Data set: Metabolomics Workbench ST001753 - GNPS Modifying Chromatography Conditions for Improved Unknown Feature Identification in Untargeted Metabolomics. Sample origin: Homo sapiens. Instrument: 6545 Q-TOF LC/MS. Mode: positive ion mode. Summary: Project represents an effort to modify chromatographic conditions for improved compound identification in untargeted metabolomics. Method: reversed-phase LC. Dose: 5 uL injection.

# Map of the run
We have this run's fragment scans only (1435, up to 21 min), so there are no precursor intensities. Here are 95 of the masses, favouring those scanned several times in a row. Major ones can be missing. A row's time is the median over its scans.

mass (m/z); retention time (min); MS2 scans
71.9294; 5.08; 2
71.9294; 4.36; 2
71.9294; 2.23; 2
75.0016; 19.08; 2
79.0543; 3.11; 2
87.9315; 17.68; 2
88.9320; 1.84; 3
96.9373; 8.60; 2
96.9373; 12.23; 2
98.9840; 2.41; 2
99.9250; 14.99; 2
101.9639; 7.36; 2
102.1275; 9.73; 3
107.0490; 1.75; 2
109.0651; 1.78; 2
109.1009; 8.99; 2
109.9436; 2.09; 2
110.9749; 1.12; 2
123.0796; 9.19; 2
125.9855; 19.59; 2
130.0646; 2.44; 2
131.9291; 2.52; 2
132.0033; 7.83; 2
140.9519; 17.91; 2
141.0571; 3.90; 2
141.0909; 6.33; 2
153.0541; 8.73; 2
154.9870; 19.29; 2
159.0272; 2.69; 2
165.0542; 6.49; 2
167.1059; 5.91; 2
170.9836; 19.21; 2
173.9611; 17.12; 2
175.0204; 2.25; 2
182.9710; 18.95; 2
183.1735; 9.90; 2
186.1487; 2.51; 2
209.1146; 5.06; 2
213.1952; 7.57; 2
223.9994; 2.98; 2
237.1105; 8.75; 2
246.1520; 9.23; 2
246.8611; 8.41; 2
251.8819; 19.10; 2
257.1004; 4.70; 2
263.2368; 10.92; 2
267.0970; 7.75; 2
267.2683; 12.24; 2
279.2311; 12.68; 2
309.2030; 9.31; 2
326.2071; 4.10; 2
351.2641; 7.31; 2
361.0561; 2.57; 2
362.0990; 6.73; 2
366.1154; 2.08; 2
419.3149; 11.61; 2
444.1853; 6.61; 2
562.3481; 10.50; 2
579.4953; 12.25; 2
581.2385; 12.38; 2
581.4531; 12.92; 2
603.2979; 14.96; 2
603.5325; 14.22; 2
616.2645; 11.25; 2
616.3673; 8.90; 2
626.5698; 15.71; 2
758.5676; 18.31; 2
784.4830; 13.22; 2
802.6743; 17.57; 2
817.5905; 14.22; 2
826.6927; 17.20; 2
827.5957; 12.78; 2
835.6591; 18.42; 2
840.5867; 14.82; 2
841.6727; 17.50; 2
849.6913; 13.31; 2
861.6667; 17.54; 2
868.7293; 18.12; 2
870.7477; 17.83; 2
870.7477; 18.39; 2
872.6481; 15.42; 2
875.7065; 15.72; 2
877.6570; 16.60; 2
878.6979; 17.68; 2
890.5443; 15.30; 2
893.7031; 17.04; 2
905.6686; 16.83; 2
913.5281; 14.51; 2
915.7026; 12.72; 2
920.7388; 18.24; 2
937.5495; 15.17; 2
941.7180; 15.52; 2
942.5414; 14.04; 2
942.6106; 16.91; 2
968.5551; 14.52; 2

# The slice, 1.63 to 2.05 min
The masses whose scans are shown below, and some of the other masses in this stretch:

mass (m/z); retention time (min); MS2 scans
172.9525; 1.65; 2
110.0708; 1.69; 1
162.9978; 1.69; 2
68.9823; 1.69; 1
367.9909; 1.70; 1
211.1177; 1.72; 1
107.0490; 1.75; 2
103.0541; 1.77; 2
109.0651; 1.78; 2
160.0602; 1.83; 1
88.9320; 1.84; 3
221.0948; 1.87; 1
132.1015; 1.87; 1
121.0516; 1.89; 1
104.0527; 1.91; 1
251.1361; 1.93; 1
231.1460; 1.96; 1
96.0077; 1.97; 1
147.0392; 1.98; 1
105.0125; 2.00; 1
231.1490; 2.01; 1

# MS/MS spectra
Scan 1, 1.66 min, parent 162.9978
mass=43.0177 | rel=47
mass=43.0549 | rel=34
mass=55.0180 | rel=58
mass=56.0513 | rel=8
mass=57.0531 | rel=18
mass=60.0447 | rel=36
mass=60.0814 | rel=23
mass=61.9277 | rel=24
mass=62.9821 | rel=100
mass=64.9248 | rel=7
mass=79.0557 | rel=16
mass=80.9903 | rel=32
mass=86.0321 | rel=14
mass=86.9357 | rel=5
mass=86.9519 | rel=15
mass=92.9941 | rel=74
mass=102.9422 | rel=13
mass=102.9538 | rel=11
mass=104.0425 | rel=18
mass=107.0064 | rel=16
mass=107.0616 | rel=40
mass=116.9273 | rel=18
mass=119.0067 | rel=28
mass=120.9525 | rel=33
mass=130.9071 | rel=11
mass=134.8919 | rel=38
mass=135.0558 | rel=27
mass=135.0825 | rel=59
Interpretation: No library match. No confident formula. Precursor loses CO2 to 119.0067.

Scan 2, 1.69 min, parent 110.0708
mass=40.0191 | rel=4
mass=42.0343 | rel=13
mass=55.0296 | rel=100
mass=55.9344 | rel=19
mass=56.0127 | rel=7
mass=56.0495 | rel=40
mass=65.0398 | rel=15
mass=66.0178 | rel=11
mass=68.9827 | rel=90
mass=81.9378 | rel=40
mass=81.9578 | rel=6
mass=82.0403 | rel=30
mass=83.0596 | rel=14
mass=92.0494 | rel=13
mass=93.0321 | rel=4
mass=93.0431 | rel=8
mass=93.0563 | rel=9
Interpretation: Tentative composition C5H8N3+. The call may need more than this one scan.
Candidates for C5H7N3 [M+H]+, with the chance of each:
2-(1H-imidazol-5-yl)ethenamine, NC=Cc1cnc[nH]1 (9%)
3,4-diaminopyridine, N=c1cc[nH]cc1N (3%)
other (88%)
Annotated peaks:
83.0596 C4H7N2+ loss of HCN
82.0403 C3H4N3+ loss of C2H4
56.0495 C3H6N+ loss of C2H2N2
55.0296 C2H3N2+ loss of C3H5N
42.0343 C2H4N+ loss of C3H4N2
40.0191 C2H2N+ loss of C3H6N2

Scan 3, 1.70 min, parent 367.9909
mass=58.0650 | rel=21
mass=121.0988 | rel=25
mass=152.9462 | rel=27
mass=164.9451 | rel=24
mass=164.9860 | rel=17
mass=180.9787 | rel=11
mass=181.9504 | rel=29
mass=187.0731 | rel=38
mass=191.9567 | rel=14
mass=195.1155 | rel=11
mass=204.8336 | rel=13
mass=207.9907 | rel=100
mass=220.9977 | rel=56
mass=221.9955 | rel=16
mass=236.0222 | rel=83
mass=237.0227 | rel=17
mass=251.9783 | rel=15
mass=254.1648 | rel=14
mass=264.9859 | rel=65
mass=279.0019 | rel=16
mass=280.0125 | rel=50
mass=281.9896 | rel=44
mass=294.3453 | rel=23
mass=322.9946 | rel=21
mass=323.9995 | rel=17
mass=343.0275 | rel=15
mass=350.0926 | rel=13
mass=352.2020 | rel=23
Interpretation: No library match. No confident formula. Precursor loses CO2 to 323.9995, C3H2O3 to 281.9896, C6H8O6 to 191.9567. By mass alone: 58.0650 C3H8N+.

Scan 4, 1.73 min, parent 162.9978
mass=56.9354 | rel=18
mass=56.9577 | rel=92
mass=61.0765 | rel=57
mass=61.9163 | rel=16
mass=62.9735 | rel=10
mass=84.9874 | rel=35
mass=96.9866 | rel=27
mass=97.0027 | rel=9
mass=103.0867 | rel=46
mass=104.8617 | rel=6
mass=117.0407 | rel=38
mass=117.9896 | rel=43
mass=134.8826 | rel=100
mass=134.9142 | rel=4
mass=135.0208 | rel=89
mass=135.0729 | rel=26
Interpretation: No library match. No confident formula.

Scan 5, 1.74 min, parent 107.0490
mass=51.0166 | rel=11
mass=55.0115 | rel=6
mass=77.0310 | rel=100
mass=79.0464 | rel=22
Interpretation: Composition C7H7O+; not identified further. Much of the strong signal is not assigned to this ion.

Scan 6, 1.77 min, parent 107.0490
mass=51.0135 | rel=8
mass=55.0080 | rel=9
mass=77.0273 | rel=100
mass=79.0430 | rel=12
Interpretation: Composition C7H7O+; not identified further. A better scan would help confirm this. Much of the strong signal is not assigned to this ion.

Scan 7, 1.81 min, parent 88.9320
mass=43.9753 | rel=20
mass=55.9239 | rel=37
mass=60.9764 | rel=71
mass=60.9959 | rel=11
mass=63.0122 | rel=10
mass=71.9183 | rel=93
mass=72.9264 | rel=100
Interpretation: Reads as inorganic or metal-containing ion.

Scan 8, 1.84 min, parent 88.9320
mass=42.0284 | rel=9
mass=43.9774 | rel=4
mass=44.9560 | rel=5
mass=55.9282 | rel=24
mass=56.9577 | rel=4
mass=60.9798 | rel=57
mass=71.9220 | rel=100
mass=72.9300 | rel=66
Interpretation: Reads as inorganic or metal-containing ion.

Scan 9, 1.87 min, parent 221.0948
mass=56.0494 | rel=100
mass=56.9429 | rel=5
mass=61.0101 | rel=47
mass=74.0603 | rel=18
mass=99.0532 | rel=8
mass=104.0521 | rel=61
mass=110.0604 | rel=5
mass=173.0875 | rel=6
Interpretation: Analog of Met-Leu (CSCCC(N)C(=O)NC(CC(C)C)C(=O)O); mass difference -42.0470, -C3H6. Ion C8H17N2O3S+, neutral C8H16N2O3S. Treat the relationship as a lead only.
Annotated peaks:
104.0521 C4H10NS+
74.0603 C3H8NO+
61.0101 C2H5S+
56.0494 C3H6N+

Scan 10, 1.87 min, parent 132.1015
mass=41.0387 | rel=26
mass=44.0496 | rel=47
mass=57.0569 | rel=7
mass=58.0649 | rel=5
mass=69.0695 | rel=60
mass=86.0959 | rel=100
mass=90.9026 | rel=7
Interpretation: [M+H]+ of C6H13NO2; a weak lead is Leucine, CC(C)CC(N)C(=O)O or something close to it. Class: Carboxylic acids and derivatives.
Annotated peaks:
86.0959 C5H12N+ loss of CH2O2
69.0695 C5H9+ loss of CH5NO2
58.0649 C3H8N+ loss of C3H6O2
44.0496 C2H6N+ loss of C4H8O2
41.0387 C3H5+ loss of C3H9NO2

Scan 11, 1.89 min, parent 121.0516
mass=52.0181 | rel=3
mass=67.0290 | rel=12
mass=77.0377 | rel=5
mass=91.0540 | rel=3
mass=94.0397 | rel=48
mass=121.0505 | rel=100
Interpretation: [M+H]+ of C5H4N4, probably Purine, c1ncc2nc[nH]c2n1.
Candidates for C5H4N4 [M+H]+, with the chance of each:
Purine, c1ncc2nc[nH]c2n1 (85%)
other (15%)
Annotated peaks:
121.0505 precursor
94.0397 C4H4N3+ loss of HCN
67.0290 C3H3N2+ loss of C2H2N2
52.0181 C3H2N+ loss of C2H3N3

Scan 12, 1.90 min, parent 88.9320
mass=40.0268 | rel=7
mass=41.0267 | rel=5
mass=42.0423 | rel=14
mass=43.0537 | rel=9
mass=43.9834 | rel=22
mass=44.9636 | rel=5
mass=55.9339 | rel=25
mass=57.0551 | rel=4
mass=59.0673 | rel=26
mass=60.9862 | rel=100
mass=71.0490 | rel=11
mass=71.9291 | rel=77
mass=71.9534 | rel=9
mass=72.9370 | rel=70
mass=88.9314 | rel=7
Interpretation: Reads as inorganic or metal-containing ion.

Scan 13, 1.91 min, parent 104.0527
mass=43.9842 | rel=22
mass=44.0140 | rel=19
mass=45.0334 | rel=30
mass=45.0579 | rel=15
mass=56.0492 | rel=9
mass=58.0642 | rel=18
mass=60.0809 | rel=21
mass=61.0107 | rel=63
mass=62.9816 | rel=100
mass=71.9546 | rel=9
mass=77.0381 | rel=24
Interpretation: Composition C4H10NS+; not identified further. Possibly formed in the source. Much of the strong signal is not assigned to this ion.

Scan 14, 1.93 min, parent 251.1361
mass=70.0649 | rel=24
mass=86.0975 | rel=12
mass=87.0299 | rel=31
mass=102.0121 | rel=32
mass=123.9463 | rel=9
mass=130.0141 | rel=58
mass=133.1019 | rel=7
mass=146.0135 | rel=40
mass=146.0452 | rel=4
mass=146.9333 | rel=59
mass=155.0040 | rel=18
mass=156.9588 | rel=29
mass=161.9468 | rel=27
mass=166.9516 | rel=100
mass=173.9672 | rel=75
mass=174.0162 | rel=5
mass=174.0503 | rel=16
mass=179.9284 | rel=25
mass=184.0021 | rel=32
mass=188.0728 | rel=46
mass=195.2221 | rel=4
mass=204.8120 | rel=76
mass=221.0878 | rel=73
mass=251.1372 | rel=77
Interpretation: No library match. No confident formula. By mass alone: 86.0975 C5H12N+, 70.0649 C4H8N+.

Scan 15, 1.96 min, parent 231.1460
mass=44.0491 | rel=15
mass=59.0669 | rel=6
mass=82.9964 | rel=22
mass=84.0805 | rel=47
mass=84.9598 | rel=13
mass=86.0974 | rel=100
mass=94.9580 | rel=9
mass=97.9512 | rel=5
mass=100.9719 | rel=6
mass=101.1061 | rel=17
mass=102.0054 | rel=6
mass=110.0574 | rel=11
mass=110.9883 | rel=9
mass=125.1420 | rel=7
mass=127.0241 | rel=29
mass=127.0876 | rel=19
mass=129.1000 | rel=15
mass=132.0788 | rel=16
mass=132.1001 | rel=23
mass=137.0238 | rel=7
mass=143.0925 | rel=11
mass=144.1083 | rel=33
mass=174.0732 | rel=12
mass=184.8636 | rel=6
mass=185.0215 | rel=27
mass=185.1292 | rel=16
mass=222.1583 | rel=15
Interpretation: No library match. No confident formula. By mass alone: 127.0876 C6H11N2O+, 101.1061 C5H13N2+, 86.0974 C5H12N+, 84.0805 C5H10N+, 44.0491 C2H6N+.

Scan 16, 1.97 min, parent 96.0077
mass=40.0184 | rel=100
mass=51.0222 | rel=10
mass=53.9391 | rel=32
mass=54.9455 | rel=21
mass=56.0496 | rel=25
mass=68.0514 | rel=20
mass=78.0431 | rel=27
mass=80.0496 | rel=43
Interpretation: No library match. No confident formula. By mass alone: 40.0184 C2H2N+.

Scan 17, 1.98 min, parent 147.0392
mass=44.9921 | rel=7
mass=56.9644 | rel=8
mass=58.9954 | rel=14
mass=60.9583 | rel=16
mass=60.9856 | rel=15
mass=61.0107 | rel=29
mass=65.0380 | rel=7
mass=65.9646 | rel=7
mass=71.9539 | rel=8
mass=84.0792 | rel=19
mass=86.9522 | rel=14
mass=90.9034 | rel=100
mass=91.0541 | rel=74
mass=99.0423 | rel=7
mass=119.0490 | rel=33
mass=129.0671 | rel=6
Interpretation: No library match. No confident formula. By mass alone: 65.0380 C5H5+.

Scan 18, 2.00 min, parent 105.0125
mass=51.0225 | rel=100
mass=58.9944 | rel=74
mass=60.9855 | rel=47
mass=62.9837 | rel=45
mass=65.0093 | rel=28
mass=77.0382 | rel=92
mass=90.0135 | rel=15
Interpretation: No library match. No confident formula.

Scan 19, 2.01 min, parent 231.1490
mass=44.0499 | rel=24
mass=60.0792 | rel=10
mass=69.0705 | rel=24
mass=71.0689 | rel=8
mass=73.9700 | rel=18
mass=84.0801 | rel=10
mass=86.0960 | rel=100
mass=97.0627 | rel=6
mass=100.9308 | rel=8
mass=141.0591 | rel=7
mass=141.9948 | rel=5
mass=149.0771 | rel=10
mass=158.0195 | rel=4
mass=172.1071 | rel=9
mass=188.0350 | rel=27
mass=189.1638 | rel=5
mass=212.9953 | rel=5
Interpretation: Likely formula C14H18N2O ([M+H]+, ion C14H19N2O+).
Annotated peaks:
86.0960 C5H12N+
84.0801 C5H10N+
69.0705 C5H9+
44.0499 C2H6N+

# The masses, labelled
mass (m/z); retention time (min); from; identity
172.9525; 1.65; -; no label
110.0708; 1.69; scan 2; tentatively C5H8N3+
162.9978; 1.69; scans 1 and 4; no label
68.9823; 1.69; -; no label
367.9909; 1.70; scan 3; no label
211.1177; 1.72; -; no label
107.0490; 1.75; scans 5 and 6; probably C7H7O+ (the spectrum may be mixed)
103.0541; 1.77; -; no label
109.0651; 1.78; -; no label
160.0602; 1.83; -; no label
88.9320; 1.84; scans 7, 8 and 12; probably an inorganic or metal-containing ion
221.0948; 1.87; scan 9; C8H17N2O3S+
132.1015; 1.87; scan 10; tentatively Leucine or an isomer, C6H13NO2 [M+H]+
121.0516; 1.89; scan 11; likely Purine, C5H4N4 [M+H]+
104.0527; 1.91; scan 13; probably C4H10NS+ (the spectrum may be mixed)
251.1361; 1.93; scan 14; no label
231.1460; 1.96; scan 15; no label
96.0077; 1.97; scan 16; no label
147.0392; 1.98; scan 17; no label
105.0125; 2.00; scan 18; no label
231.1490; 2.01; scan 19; probably C14H18N2O [M+H]+